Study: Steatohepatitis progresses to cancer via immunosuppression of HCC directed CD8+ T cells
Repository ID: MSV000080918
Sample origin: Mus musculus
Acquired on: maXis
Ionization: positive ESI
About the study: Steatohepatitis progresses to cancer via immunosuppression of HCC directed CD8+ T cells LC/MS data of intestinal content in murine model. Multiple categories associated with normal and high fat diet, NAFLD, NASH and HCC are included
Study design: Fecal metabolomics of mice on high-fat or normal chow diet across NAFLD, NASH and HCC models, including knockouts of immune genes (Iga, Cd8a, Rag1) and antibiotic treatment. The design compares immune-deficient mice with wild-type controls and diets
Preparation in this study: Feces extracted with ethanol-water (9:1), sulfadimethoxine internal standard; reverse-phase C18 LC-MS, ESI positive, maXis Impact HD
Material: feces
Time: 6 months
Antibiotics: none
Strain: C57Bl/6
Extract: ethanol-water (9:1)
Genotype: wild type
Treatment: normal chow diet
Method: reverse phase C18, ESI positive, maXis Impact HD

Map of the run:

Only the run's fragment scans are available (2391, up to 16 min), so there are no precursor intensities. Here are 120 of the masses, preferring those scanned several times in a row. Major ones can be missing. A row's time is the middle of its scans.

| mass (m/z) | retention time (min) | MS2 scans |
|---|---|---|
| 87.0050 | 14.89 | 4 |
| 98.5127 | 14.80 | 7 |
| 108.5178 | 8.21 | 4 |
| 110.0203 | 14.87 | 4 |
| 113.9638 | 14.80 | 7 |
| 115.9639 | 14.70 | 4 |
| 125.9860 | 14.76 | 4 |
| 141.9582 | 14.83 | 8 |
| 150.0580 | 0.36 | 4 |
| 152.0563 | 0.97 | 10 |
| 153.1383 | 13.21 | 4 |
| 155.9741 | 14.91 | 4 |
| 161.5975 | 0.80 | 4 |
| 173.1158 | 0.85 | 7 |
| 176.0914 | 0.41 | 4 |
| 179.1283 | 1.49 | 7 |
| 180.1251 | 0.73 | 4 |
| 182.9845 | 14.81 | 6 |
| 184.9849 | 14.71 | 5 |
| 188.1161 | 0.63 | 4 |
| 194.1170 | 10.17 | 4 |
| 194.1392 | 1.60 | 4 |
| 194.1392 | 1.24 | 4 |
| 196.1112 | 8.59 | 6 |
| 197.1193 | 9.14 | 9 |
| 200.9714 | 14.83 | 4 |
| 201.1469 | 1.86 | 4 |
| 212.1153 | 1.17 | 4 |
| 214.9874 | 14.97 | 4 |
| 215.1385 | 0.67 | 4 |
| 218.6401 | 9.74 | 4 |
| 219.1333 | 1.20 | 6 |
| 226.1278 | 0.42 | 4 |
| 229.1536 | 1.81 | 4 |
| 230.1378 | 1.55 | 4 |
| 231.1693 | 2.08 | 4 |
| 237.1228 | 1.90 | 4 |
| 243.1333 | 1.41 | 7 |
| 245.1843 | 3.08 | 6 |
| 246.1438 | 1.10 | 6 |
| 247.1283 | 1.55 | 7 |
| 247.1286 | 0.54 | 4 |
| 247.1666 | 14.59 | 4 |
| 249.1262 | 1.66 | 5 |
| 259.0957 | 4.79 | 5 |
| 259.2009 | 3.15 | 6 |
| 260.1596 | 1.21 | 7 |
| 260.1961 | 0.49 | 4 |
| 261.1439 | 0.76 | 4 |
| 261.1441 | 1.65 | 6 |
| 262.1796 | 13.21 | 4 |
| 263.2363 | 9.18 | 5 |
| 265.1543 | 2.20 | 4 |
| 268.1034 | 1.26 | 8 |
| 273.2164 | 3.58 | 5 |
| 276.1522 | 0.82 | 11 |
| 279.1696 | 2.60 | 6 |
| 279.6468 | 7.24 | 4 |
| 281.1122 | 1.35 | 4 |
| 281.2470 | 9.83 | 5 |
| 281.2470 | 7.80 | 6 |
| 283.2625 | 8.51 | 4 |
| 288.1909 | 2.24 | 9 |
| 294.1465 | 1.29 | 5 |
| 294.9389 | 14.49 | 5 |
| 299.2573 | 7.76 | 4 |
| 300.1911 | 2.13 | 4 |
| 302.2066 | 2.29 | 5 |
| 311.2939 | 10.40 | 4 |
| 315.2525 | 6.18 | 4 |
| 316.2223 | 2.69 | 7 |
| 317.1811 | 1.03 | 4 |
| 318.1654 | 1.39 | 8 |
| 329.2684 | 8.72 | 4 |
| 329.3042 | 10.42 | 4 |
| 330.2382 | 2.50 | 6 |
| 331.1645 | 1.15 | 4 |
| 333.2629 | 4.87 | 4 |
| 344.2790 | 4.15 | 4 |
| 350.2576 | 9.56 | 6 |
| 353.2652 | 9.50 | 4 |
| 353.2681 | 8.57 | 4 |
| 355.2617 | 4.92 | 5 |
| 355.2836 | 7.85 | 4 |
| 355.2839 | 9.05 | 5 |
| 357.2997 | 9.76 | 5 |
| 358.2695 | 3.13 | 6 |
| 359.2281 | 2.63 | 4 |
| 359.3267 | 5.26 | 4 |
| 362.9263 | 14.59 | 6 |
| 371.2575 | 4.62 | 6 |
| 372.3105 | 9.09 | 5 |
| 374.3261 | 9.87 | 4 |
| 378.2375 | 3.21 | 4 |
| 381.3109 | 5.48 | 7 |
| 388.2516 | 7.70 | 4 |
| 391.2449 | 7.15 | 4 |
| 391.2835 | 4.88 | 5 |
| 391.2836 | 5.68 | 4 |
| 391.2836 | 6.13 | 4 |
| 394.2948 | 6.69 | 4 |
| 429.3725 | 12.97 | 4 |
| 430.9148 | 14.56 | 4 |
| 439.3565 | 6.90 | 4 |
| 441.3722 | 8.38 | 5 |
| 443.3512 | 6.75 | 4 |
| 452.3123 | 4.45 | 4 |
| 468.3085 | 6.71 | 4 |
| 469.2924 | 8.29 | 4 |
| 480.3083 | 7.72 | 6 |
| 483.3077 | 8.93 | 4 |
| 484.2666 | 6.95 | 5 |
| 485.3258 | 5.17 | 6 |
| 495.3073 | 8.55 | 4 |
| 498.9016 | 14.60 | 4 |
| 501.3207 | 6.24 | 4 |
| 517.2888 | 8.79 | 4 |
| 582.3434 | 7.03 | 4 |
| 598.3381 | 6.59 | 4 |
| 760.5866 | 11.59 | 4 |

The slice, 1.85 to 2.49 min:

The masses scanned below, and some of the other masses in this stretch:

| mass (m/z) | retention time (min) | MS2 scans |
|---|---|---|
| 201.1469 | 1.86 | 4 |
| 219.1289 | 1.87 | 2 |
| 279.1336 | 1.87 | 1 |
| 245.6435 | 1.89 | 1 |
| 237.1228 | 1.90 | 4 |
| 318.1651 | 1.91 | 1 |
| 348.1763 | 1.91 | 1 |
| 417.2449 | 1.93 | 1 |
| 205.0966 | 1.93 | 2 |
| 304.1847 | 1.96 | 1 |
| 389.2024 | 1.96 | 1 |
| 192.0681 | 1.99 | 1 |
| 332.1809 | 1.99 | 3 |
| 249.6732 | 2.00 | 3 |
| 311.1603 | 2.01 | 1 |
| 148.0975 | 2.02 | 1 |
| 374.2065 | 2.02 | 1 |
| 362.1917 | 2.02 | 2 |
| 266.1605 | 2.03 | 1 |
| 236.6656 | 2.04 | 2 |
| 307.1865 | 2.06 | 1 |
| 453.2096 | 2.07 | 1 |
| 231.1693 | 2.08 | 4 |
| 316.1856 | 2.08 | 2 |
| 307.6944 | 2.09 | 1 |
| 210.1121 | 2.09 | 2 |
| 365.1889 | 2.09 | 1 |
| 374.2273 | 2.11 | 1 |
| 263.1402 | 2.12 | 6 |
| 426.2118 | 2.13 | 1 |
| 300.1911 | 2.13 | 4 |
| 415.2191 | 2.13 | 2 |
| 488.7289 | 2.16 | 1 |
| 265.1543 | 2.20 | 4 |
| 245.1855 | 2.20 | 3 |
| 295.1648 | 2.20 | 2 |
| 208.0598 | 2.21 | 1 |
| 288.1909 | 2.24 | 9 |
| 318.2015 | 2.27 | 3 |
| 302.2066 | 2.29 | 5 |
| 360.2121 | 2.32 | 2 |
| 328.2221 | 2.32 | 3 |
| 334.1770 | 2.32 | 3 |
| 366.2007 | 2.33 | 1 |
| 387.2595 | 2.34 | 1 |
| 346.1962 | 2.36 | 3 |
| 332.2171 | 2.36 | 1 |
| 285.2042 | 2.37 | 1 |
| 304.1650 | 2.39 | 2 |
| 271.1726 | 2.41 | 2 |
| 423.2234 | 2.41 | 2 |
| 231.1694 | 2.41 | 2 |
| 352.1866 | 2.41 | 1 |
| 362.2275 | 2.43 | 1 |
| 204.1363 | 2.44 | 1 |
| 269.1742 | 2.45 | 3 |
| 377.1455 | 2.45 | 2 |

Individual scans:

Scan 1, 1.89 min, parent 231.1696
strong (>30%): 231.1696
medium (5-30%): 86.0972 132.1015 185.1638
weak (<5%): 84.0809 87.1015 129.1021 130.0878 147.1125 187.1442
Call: C11H23N2O3+; most likely C11H22N2O3 as [M+H]+. No structure assigned. Confidence 0.94.
Fragment ions:
- m/z 84.0809 C5H10N+
- m/z 86.0972 C5H12N+
- m/z 129.1021 C6H13N2O+
- m/z 132.1015 C6H14NO2+ (loss of C5H9NO)
- m/z 147.1125 C6H15N2O2+ (loss of C5H8O)
- m/z 185.1638 C10H21N2O+ (loss of CH2O2)
- m/z 187.1442 C9H19N2O2+ (loss of C2H4O)
- m/z 231.1696 C11H23N2O3+ (precursor)

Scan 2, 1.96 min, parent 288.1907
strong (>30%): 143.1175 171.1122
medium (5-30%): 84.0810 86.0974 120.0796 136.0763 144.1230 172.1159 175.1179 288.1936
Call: C13H26N3O4+; most likely C13H25N3O4 as [M+H]+. No structure assigned. Confidence 0.95.
Fragment ions:
- m/z 84.0810 C5H10N+
- m/z 120.0796 C8H10N+
- m/z 136.0763 C8H10NO+
- m/z 143.1175 C7H15N2O+
- m/z 171.1122 C8H15N2O2+
- m/z 288.1936 C13H26N3O4+ (precursor)
Candidates for C13H25N3O4 [M+H]+, with the chance of each:
- 17% Gly-Ile-Val, CCC(C)C(NC(=O)CN)C(=O)NC(C(=O)O)C(C)C
- 9% Gly-Leu-Val, CC(C)CC(NC(=O)CN)C(=O)NC(C(=O)O)C(C)C
- 3% Gly-Val-Ile, CCC(C)C(NC(=O)C(NC(=O)CN)C(C)C)C(=O)O
- 71% other

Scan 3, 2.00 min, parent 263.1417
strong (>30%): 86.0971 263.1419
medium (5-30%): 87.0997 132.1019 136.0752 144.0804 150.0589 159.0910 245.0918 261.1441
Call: Tentatively Leu-met, CSCCC(NC(=O)C(N)CC(C)C)C(=O)O or a related isomer (C11H22N2O3S, [M+H]+). Confidence 0.69. Class: Carboxylic acids and derivatives.
Fragment ions:
- m/z 86.0971 C5H12N+
- m/z 132.1019 C6H14NO2+
- m/z 136.0752 C8H10NO+
- m/z 144.0804 C10H10N+
- m/z 150.0589 C5H12NO2S+
- m/z 159.0910 C10H11N2+
- m/z 263.1419 C11H23N2O3S+ (precursor)
Candidates for C11H22N2O3S [M+H]+, with the chance of each:
- 36% Leu-met, CSCCC(NC(=O)C(N)CC(C)C)C(=O)O
- 6% H-Ile-Met-OH, CCC(C)C(N)C(=O)NC(CCSC)C(=O)O
- 58% other

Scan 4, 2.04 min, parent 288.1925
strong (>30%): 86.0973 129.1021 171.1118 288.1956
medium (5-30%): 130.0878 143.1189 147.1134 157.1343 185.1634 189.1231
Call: Best ion formula, uncertain: C13H26N3O4+. A better scan would help confirm this. Confidence 0.76.
Fragment ions:
- m/z 86.0973 C5H12N+
- m/z 129.1021 C6H13N2O+
- m/z 147.1134 C6H15N2O2+
- m/z 157.1343 C8H17N2O+
- m/z 171.1118 C8H15N2O2+
- m/z 185.1634 C10H21N2O+
- m/z 189.1231 C8H17N2O3+ (loss of C5H9NO)
Candidates for C13H25N3O4 [M+H]+, with the chance of each:
- 11% Gly-Ile-Val, CCC(C)C(NC(=O)CN)C(=O)NC(C(=O)O)C(C)C
- 3% Gly-Leu-Val, CC(C)CC(NC(=O)CN)C(=O)NC(C(=O)O)C(C)C
- 3% Gly-Val-Ile, CCC(C)C(NC(=O)C(NC(=O)CN)C(C)C)C(=O)O
- 83% other

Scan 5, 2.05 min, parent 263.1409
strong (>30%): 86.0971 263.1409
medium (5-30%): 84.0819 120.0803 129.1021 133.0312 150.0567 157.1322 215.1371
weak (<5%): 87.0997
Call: C11H23N2O3S+; most likely C11H22N2O3S as [M+H]+. No structure assigned. A better scan would help confirm this. Confidence 0.82.
Fragment ions:
- m/z 86.0971 C5H12N+
- m/z 120.0803 C8H10N+
- m/z 129.1021 C6H13N2O+
- m/z 133.0312 C5H9O2S+
- m/z 263.1409 C11H23N2O3S+ (precursor)

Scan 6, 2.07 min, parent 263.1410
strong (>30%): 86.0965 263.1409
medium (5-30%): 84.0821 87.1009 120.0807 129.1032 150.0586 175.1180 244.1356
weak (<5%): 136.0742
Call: C11H23N2O3S+; most likely C11H22N2O3S as [M+H]+. No structure assigned. Confidence 0.84. Class: Carboxylic acids and derivatives. A better scan would help confirm this.
Fragment ions:
- m/z 86.0965 C5H12N+
- m/z 120.0807 C8H10N+
- m/z 150.0586 C5H12NO2S+
- m/z 263.1409 C11H23N2O3S+ (precursor)
Candidates for C11H22N2O3S [M+H]+, with the chance of each:
- 7% H-Ile-Met-OH, CCC(C)C(N)C(=O)NC(CCSC)C(=O)O
- 3% Leu-met, CSCCC(NC(=O)C(N)CC(C)C)C(=O)O
- 90% other

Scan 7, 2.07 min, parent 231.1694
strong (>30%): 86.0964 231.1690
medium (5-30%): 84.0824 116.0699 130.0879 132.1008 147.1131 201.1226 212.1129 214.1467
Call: C11H23N2O3+; most likely C11H22N2O3 as [M+H]+. No structure assigned. Confidence 0.82. Class: Carboxylic acids and derivatives.
Fragment ions:
- m/z 86.0964 C5H12N+
- m/z 116.0699 C5H10NO2+
- m/z 132.1008 C6H14NO2+ (loss of C5H9NO)
- m/z 147.1131 C6H15N2O2+ (loss of C5H8O)
- m/z 201.1226 C9H17N2O3+ (loss of C2H6)
- m/z 231.1690 C11H23N2O3+ (precursor)

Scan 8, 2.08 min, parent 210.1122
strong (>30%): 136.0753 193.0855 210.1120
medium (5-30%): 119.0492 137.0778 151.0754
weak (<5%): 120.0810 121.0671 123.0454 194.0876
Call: Tyrosine ethyl ester, C11H15NO3, [M+H]+, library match (level 2). SMILES CCOC(=O)C(N)Cc1ccc(O)cc1.
Fragment ions:
- m/z 119.0492 C8H7O+ (loss of C3H9NO2)
- m/z 136.0753 C8H10NO+ tyrosine immonium
- m/z 151.0754 C9H11O2+ (loss of C2H5NO)
- m/z 193.0855 C11H13O3+ (loss of NH3)
- m/z 210.1120 C11H16NO3+ (precursor)

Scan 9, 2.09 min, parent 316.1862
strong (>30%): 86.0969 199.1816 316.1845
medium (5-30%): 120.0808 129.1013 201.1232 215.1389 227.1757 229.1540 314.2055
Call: C14H26N3O5+; most likely C14H25N3O5 as [M+H]+. No structure assigned. Confidence 0.92.
Fragment ions:
- m/z 86.0969 C5H12N+
- m/z 120.0808 C8H10N+
- m/z 129.1013 C6H13N2O+
- m/z 201.1232 C9H17N2O3+
- m/z 215.1389 C10H19N2O3+
- m/z 227.1757 C12H23N2O2+ (loss of C2H3NO3)
- m/z 229.1540 C11H21N2O3+ (loss of C3H5NO2)
- m/z 316.1845 C14H26N3O5+ (precursor)
Candidates for C14H25N3O5 [M+H]+, with the chance of each:
- 13% Ser-Leu-Pro, CC(C)CC(NC(=O)C(N)CO)C(=O)N1CCCC1C(=O)O
- 5% Ser-Ile-Pro, CCC(C)C(NC(=O)C(N)CO)C(=O)N1CCCC1C(=O)O
- 4% Leu-Ser-Pro, CC(C)CC(N)C(=O)NC(CO)C(=O)N1CCCC1C(=O)O
- 78% other

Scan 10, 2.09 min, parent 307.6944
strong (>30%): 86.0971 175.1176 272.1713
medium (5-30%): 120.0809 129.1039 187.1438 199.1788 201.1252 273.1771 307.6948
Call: By mass alone: 86.0971 C5H12N+. Commonly read as 86.0971 (leucine or isoleucine immonium), though other structures fit.

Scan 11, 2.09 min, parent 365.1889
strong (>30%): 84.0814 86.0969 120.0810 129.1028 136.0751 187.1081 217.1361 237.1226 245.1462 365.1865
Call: By mass alone: 129.1028 C6H13N2O+, 120.0810 C8H10N+, 86.0969 C5H12N+, 84.0814 C5H10N+. Commonly read as 120.0810 (phenylalanine immonium), 86.0969 (leucine or isoleucine immonium), 84.0814 (lysine or pipecolate immonium), though other structures fit.

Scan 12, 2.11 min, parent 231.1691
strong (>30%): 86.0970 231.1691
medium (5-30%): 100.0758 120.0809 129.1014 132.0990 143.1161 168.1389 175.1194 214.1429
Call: C11H23N2O3+; most likely C11H22N2O3 as [M+H]+. No structure assigned. Confidence 0.96. Class: Carboxylic acids and derivatives.
Fragment ions:
- m/z 86.0970 C5H12N+
- m/z 100.0758 C5H10NO+
- m/z 120.0809 C8H10N+
- m/z 129.1014 C6H13N2O+
- m/z 168.1389 C10H18NO+ (loss of CH5NO2)
- m/z 214.1429 C11H20NO3+ (loss of NH3)
- m/z 231.1691 C11H23N2O3+ (precursor)
Candidates for C11H22N2O3 [M+H]+, with the chance of each:
- 38% 2-(5-aminopentanoylamino)-4-methylpentanoic acid, CC(C)CC(NC(=O)CCCCN)C(=O)O
- 5% 2-[(4-amino-3-methylbutanoyl)amino]-4-methylpentanoic acid, CC(C)CC(NC(=O)CC(C)CN)C(=O)O
- 57% other

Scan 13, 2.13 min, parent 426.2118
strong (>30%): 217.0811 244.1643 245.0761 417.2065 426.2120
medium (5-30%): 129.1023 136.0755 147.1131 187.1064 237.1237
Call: By mass alone: 129.1023 C6H13N2O+.

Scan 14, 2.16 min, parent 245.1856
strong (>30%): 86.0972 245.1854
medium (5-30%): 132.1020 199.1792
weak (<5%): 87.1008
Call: Level 2: Leucylleucine | C12H24N2O3 | [M+H]+ | CC(C)CC(N)C(=O)NC(CC(C)C)C(=O)O The isomer H-Leu-Ile-OH (CCC(C)C(NC(=O)C(N)CC(C)C)C(=O)O) fits about as well.
Fragment ions:
- m/z 86.0972 C5H12N+
- m/z 132.1020 C6H14NO2+
- m/z 199.1792 C11H23N2O+ (loss of CH2O2)
- m/z 245.1854 C12H25N2O3+ (precursor)

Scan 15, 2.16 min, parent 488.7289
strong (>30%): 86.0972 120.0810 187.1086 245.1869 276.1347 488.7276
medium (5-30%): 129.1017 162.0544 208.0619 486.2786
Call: By mass alone: 120.0810 C8H10N+, 86.0972 C5H12N+. Commonly read as 120.0810 (phenylalanine immonium), 86.0972 (leucine or isoleucine immonium), though other structures fit.

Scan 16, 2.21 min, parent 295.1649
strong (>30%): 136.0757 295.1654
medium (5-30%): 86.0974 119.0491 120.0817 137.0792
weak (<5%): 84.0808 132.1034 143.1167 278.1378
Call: [M+H]+, C15H22N2O4, CC(C)CC(NC(=O)C(N)Cc1ccc(O)cc1)C(=O)O, H-Tyr-Leu-OH [level 2] Alternative with the same formula: H-Tyr-Ile-OH (CCC(C)C(NC(=O)C(N)Cc1ccc(O)cc1)C(=O)O).
Fragment ions:
- m/z 84.0808 C5H10N+
- m/z 119.0491 C8H7O+
- m/z 136.0757 C8H10NO+
- m/z 278.1378 C15H20NO4+ (loss of NH3)
- m/z 295.1654 C15H23N2O4+ (precursor)

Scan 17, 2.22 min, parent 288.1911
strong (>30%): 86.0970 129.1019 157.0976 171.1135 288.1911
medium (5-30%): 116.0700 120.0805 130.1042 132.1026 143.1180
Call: C13H26N3O4+; most likely C13H25N3O4 as [M+H]+. No structure assigned. Confidence 0.97.
Fragment ions:
- m/z 86.0970 C5H12N+
- m/z 116.0700 C5H10NO2+
- m/z 120.0805 C8H10N+
- m/z 129.1019 C6H13N2O+
- m/z 132.1026 C6H14NO2+
- m/z 143.1180 C7H15N2O+
- m/z 157.0976 C7H13N2O2+
- m/z 171.1135 C8H15N2O2+
- m/z 288.1911 C13H26N3O4+ (precursor)
Candidates for C13H25N3O4 [M+H]+, with the chance of each:
- 16% Gly-Val-Leu, CC(C)CC(NC(=O)C(NC(=O)CN)C(C)C)C(=O)O
- 11% Gly-Leu-Val, CC(C)CC(NC(=O)CN)C(=O)NC(C(=O)O)C(C)C
- 9% Gly-Val-Ile, CCC(C)C(NC(=O)C(NC(=O)CN)C(C)C)C(=O)O
- 7% Gly-Ile-Val, CCC(C)C(NC(=O)CN)C(=O)NC(C(=O)O)C(C)C
- 57% other

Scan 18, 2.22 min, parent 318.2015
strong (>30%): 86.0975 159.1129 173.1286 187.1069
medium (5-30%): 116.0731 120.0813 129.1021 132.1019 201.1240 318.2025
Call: C14H28N3O5+; most likely C14H27N3O5 as [M+H]+. No structure assigned. Confidence 0.97.
Fragment ions:
- m/z 120.0813 C8H10N+
- m/z 129.1021 C6H13N2O+
- m/z 132.1019 C6H14NO2+
- m/z 159.1129 C7H15N2O2+
- m/z 173.1286 C8H17N2O2+
- m/z 187.1069 C8H15N2O3+
- m/z 201.1240 C9H17N2O3+
- m/z 318.2025 C14H28N3O5+ (precursor)
Candidates for C14H27N3O5 [M+H]+, with the chance of each:
- 12% Ser-Val-Ile, CCC(C)C(NC(=O)C(NC(=O)C(N)CO)C(C)C)C(=O)O
- 6% Ser-Val-Leu, CC(C)CC(NC(=O)C(NC(=O)C(N)CO)C(C)C)C(=O)O
- 82% other

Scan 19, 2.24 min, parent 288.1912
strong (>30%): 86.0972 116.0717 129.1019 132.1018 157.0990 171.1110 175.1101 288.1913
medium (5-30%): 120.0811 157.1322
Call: C13H26N3O4+; most likely C13H25N3O4 as [M+H]+. No structure assigned. Confidence 0.95.
Fragment ions:
- m/z 86.0972 C5H12N+
- m/z 120.0811 C8H10N+
- m/z 129.1019 C6H13N2O+
- m/z 132.1018 C6H14NO2+
- m/z 175.1101 C10H13N3+•
- m/z 288.1913 C13H26N3O4+ (precursor)
Candidates for C13H25N3O4 [M+H]+, with the chance of each:
- 16% Gly-Val-Leu, CC(C)CC(NC(=O)C(NC(=O)CN)C(C)C)C(=O)O
- 11% Gly-Leu-Val, CC(C)CC(NC(=O)CN)C(=O)NC(C(=O)O)C(C)C
- 9% Gly-Val-Ile, CCC(C)C(NC(=O)C(NC(=O)CN)C(C)C)C(=O)O
- 7% Gly-Ile-Val, CCC(C)C(NC(=O)CN)C(=O)NC(C(=O)O)C(C)C
- 57% other

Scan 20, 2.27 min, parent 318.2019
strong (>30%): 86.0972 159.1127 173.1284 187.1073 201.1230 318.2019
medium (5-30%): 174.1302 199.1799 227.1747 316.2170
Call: C14H28N3O5+; most likely C14H27N3O5 as [M+H]+. No structure assigned. Confidence 1.00.
Fragment ions:
- m/z 86.0972 C5H12N+
- m/z 159.1127 C7H15N2O2+
- m/z 173.1284 C8H17N2O2+
- m/z 187.1073 C8H15N2O3+
- m/z 199.1799 C11H23N2O+
- m/z 201.1230 C9H17N2O3+
- m/z 227.1747 C12H23N2O2+ (loss of C2H5NO3)
- m/z 318.2019 C14H28N3O5+ (precursor)

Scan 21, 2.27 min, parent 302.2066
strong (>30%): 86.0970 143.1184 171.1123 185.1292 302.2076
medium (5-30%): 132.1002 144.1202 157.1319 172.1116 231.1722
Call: C14H28N3O4+; most likely C14H27N3O4 as [M+H]+. No structure assigned. Confidence 0.92.
Fragment ions:
- m/z 86.0970 C5H12N+
- m/z 143.1184 C7H15N2O+
- m/z 171.1123 C8H15N2O2+
- m/z 172.1116 C12H14N+
- m/z 185.1292 C9H17N2O2+
- m/z 231.1722 C14H21N3+•
- m/z 302.2076 C14H28N3O4+ (precursor)
Candidates for C14H27N3O4 [M+H]+, with the chance of each:
- 17% Ala-Leu-Val, CC(C)CC(NC(=O)C(C)N)C(=O)NC(C(=O)O)C(C)C
- 9% Ala-Ile-Val, CCC(C)C(NC(=O)C(C)N)C(=O)NC(C(=O)O)C(C)C
- 3% Ala-Val-Leu, CC(C)CC(NC(=O)C(NC(=O)C(C)N)C(C)C)C(=O)O
- 71% other

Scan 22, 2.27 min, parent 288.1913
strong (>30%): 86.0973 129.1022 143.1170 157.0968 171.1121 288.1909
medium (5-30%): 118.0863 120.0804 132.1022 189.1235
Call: C13H26N3O4+; most likely C13H25N3O4 as [M+H]+. No structure assigned. Confidence 0.98.
Fragment ions:
- m/z 86.0973 C5H12N+
- m/z 118.0863 C5H12NO2+
- m/z 120.0804 C8H10N+
- m/z 129.1022 C6H13N2O+
- m/z 132.1022 C6H14NO2+
- m/z 143.1170 C7H15N2O+
- m/z 157.0968 C7H13N2O2+
- m/z 171.1121 C8H15N2O2+
- m/z 189.1235 C8H17N2O3+ (loss of C5H9NO)
- m/z 288.1909 C13H26N3O4+ (precursor)
Candidates for C13H25N3O4 [M+H]+, with the chance of each:
- 16% Gly-Val-Leu, CC(C)CC(NC(=O)C(NC(=O)CN)C(C)C)C(=O)O
- 11% Gly-Leu-Val, CC(C)CC(NC(=O)CN)C(=O)NC(C(=O)O)C(C)C
- 9% Gly-Val-Ile, CCC(C)C(NC(=O)C(NC(=O)CN)C(C)C)C(=O)O
- 7% Gly-Ile-Val, CCC(C)C(NC(=O)CN)C(=O)NC(C(=O)O)C(C)C
- 57% other

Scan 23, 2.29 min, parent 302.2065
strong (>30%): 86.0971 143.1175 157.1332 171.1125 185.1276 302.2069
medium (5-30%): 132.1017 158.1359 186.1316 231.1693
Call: C14H28N3O4+; most likely C14H27N3O4 as [M+H]+. No structure assigned. Confidence 0.99.
Fragment ions:
- m/z 86.0971 C5H12N+
- m/z 132.1017 C6H14NO2+
- m/z 143.1175 C7H15N2O+
- m/z 157.1332 C8H17N2O+
- m/z 171.1125 C8H15N2O2+
- m/z 185.1276 C9H17N2O2+
- m/z 231.1693 C11H23N2O3+ (loss of C3H5NO)
- m/z 302.2069 C14H28N3O4+ (precursor)
Candidates for C14H27N3O4 [M+H]+, with the chance of each:
- 18% Ala-Leu-Val, CC(C)CC(NC(=O)C(C)N)C(=O)NC(C(=O)O)C(C)C
- 9% Ala-Ile-Val, CCC(C)C(NC(=O)C(C)N)C(=O)NC(C(=O)O)C(C)C
- 3% Ala-Val-Leu, CC(C)CC(NC(=O)C(NC(=O)C(C)N)C(C)C)C(=O)O
- 70% other

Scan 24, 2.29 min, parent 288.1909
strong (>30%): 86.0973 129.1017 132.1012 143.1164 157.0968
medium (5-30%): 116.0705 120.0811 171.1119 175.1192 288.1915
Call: C13H26N3O4+; most likely C13H25N3O4 as [M+H]+. No structure assigned. Confidence 0.97.
Fragment ions:
- m/z 86.0973 C5H12N+
- m/z 116.0705 C5H10NO2+
- m/z 120.0811 C8H10N+
- m/z 129.1017 C6H13N2O+
- m/z 132.1012 C6H14NO2+
- m/z 157.0968 C7H13N2O2+
- m/z 171.1119 C8H15N2O2+
- m/z 288.1915 C13H26N3O4+ (precursor)
Candidates for C13H25N3O4 [M+H]+, with the chance of each:
- 16% Gly-Val-Leu, CC(C)CC(NC(=O)C(NC(=O)CN)C(C)C)C(=O)O
- 11% Gly-Leu-Val, CC(C)CC(NC(=O)CN)C(=O)NC(C(=O)O)C(C)C
- 9% Gly-Val-Ile, CCC(C)C(NC(=O)C(NC(=O)CN)C(C)C)C(=O)O
- 7% Gly-Ile-Val, CCC(C)C(NC(=O)CN)C(=O)NC(C(=O)O)C(C)C
- 57% other

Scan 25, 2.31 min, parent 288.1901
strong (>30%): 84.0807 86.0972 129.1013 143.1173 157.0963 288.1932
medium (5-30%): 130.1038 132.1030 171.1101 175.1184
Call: C13H26N3O4+; most likely C13H25N3O4 as [M+H]+. No structure assigned. Confidence 0.95.
Fragment ions:
- m/z 84.0807 C5H10N+
- m/z 86.0972 C5H12N+
- m/z 129.1013 C6H13N2O+
- m/z 143.1173 C7H15N2O+
- m/z 157.0963 C7H13N2O2+
- m/z 288.1932 C13H26N3O4+ (precursor)
Candidates for C13H25N3O4 [M+H]+, with the chance of each:
- 6% Gly-Val-Ile, CCC(C)C(NC(=O)C(NC(=O)CN)C(C)C)C(=O)O
- 4% Gly-Val-Leu, CC(C)CC(NC(=O)C(NC(=O)CN)C(C)C)C(=O)O
- 90% other

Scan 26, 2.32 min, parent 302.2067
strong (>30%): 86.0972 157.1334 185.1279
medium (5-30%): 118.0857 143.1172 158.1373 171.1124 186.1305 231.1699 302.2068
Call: C14H28N3O4+; most likely C14H27N3O4 as [M+H]+. No structure assigned. Confidence 1.00.
Fragment ions:
- m/z 86.0972 C5H12N+
- m/z 118.0857 C5H12NO2+
- m/z 143.1172 C7H15N2O+
- m/z 157.1334 C8H17N2O+
- m/z 171.1124 C8H15N2O2+
- m/z 185.1279 C9H17N2O2+
- m/z 231.1699 C11H23N2O3+ (loss of C3H5NO)
- m/z 302.2068 C14H28N3O4+ (precursor)
Candidates for C14H27N3O4 [M+H]+, with the chance of each:
- 18% Ala-Leu-Val, CC(C)CC(NC(=O)C(C)N)C(=O)NC(C(=O)O)C(C)C
- 9% Ala-Ile-Val, CCC(C)C(NC(=O)C(C)N)C(=O)NC(C(=O)O)C(C)C
- 3% Ala-Val-Leu, CC(C)CC(NC(=O)C(NC(=O)C(C)N)C(C)C)C(=O)O
- 70% other

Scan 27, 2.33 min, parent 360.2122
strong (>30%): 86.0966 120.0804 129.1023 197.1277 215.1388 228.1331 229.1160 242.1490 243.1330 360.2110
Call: C16H30N3O6+; most likely C16H29N3O6 as [M+H]+. No structure assigned. Confidence 0.91.
Fragment ions:
- m/z 86.0966 C5H12N+
- m/z 120.0804 C8H10N+
- m/z 129.1023 C6H13N2O+
- m/z 197.1277 C10H17N2O2+
- m/z 215.1388 C10H19N2O3+
- m/z 228.1331 C10H18N3O3+
- m/z 242.1490 C11H20N3O3+
- m/z 243.1330 C11H19N2O4+
- m/z 360.2110 C16H30N3O6+ (precursor)

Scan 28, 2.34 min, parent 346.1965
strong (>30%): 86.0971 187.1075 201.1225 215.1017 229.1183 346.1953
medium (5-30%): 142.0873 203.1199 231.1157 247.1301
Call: C15H28N3O6+; most likely C15H27N3O6 as [M+H]+. No structure assigned. Confidence 0.97.
Fragment ions:
- m/z 86.0971 C5H12N+
- m/z 187.1075 C8H15N2O3+
- m/z 201.1225 C9H17N2O3+
- m/z 215.1017 C9H15N2O4+
- m/z 229.1183 C10H17N2O4+
- m/z 247.1301 C13H17N3O2+•
- m/z 346.1953 C15H28N3O6+ (precursor)

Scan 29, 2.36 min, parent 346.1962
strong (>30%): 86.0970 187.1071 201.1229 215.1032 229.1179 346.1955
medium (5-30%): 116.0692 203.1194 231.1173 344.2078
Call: C15H28N3O6+; most likely C15H27N3O6 as [M+H]+. No structure assigned. Confidence 0.96.
Fragment ions:
- m/z 86.0970 C5H12N+
- m/z 187.1071 C8H15N2O3+
- m/z 201.1229 C9H17N2O3+
- m/z 215.1032 C9H15N2O4+
- m/z 229.1179 C10H17N2O4+
- m/z 346.1955 C15H28N3O6+ (precursor)

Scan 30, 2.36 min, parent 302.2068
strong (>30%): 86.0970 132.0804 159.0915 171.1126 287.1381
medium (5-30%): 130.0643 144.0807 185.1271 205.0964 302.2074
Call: C14H28N3O4+; most likely C14H27N3O4 as [M+H]+. No structure assigned. Confidence 0.96.
Fragment ions:
- m/z 86.0970 C5H12N+
- m/z 130.0643 C9H8N+
- m/z 132.0804 C9H10N+
- m/z 144.0807 C10H10N+
- m/z 159.0915 C10H11N2+
- m/z 171.1126 C8H15N2O2+
- m/z 185.1271 C9H17N2O2+
- m/z 302.2074 C14H28N3O4+ (precursor)

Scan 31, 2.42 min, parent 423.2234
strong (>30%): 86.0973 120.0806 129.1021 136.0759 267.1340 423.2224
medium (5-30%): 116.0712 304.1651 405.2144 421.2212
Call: C20H31N4O6+; most likely C20H30N4O6 as [M+H]+. No structure assigned. Confidence 0.94.
Fragment ions:
- m/z 86.0973 C5H12N+
- m/z 116.0712 C5H10NO2+
- m/z 120.0806 C8H10N+
- m/z 129.1021 C6H13N2O+
- m/z 136.0759 C8H10NO+
- m/z 267.1340 C13H19N2O4+
- m/z 304.1651 C16H22N3O3+
- m/z 405.2144 C20H29N4O5+ (loss of H2O)
- m/z 423.2224 C20H31N4O6+ (precursor)

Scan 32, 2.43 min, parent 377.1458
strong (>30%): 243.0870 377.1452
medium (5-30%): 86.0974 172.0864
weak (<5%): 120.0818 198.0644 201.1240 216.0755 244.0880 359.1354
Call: [M+H]+ of C17H20N4O6. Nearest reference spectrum Riboflavin, Cc1cc2nc3c(=O)[nH]c(=O)nc-3n(CC(O)C(O)C(O)CO)c2cc1C; the fit is partial, so an isomer is as likely.
Fragment ions:
- m/z 172.0864 C10H10N3+
- m/z 359.1354 C17H19N4O5+ (loss of H2O)
- m/z 377.1452 C17H21N4O6+ (precursor)

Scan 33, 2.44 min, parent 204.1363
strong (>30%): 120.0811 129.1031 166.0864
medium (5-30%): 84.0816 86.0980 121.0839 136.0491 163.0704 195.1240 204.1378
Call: By mass alone: 129.1031 C6H13N2O+, 84.0816 C5H10N+. Commonly read as 84.0816 (lysine or pipecolate immonium), though other structures fit.

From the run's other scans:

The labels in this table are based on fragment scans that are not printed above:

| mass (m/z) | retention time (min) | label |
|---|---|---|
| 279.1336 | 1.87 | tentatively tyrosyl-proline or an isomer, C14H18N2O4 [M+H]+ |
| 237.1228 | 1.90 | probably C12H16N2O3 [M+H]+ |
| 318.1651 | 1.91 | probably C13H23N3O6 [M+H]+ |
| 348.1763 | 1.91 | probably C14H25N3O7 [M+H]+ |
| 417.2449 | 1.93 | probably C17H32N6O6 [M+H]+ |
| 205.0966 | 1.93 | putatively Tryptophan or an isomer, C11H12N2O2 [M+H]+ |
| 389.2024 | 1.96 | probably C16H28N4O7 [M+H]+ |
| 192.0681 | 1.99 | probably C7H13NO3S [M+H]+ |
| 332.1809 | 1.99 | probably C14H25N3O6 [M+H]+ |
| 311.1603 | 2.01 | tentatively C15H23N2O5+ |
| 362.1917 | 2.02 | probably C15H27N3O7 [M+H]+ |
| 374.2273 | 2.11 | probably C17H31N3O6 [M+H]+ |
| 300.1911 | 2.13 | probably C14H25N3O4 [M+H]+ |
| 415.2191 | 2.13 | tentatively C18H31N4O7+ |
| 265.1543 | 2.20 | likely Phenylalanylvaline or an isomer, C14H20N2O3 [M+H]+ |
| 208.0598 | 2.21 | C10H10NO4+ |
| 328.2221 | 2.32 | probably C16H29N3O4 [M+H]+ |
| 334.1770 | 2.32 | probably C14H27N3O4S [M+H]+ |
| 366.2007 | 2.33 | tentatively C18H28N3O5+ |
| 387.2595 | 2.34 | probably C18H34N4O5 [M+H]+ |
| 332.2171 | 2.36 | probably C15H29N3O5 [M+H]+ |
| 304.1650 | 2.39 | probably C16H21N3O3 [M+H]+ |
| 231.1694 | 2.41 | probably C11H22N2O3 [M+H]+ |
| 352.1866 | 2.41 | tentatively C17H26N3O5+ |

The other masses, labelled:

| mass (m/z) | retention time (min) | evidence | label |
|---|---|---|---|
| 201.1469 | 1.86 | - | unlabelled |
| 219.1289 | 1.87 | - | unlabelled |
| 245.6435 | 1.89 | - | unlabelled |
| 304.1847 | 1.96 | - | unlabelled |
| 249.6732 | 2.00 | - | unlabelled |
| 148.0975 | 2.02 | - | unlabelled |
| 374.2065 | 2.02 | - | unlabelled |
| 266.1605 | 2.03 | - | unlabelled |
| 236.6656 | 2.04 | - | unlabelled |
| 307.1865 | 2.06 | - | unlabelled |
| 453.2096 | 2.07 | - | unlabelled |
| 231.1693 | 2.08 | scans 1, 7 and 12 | probably C11H22N2O3 [M+H]+ |
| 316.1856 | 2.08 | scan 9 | probably C14H25N3O5 [M+H]+ |
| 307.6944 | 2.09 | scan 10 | unlabelled |
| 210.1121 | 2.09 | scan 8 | putatively Tyrosine ethyl ester, C11H15NO3 [M+H]+ |
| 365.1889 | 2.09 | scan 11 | unlabelled |
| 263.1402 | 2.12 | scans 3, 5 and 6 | tentatively Leu-met or an isomer, C11H22N2O3S [M+H]+ |
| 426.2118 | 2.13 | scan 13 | unlabelled |
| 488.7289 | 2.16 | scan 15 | unlabelled |
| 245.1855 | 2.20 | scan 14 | putatively Leucylleucine or an isomer, C12H24N2O3 [M+H]+ |
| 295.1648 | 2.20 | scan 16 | putatively H-Tyr-Leu-OH or an isomer, C15H22N2O4 [M+H]+ |
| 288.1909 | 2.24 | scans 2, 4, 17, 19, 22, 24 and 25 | probably C13H25N3O4 [M+H]+ |
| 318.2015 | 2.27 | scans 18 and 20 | probably C14H27N3O5 [M+H]+ |
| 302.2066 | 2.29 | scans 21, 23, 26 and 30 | probably C14H27N3O4 [M+H]+ |
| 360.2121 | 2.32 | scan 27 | probably C16H29N3O6 [M+H]+ |
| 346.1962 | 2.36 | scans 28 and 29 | probably C15H27N3O6 [M+H]+ |
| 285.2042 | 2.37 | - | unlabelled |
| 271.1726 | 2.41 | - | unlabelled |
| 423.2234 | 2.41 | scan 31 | probably C20H30N4O6 [M+H]+ |
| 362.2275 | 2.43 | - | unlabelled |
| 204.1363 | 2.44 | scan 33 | unlabelled |
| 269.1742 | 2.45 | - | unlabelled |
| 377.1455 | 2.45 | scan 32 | tentatively Riboflavin or an isomer, C17H20N4O6 [M+H]+ |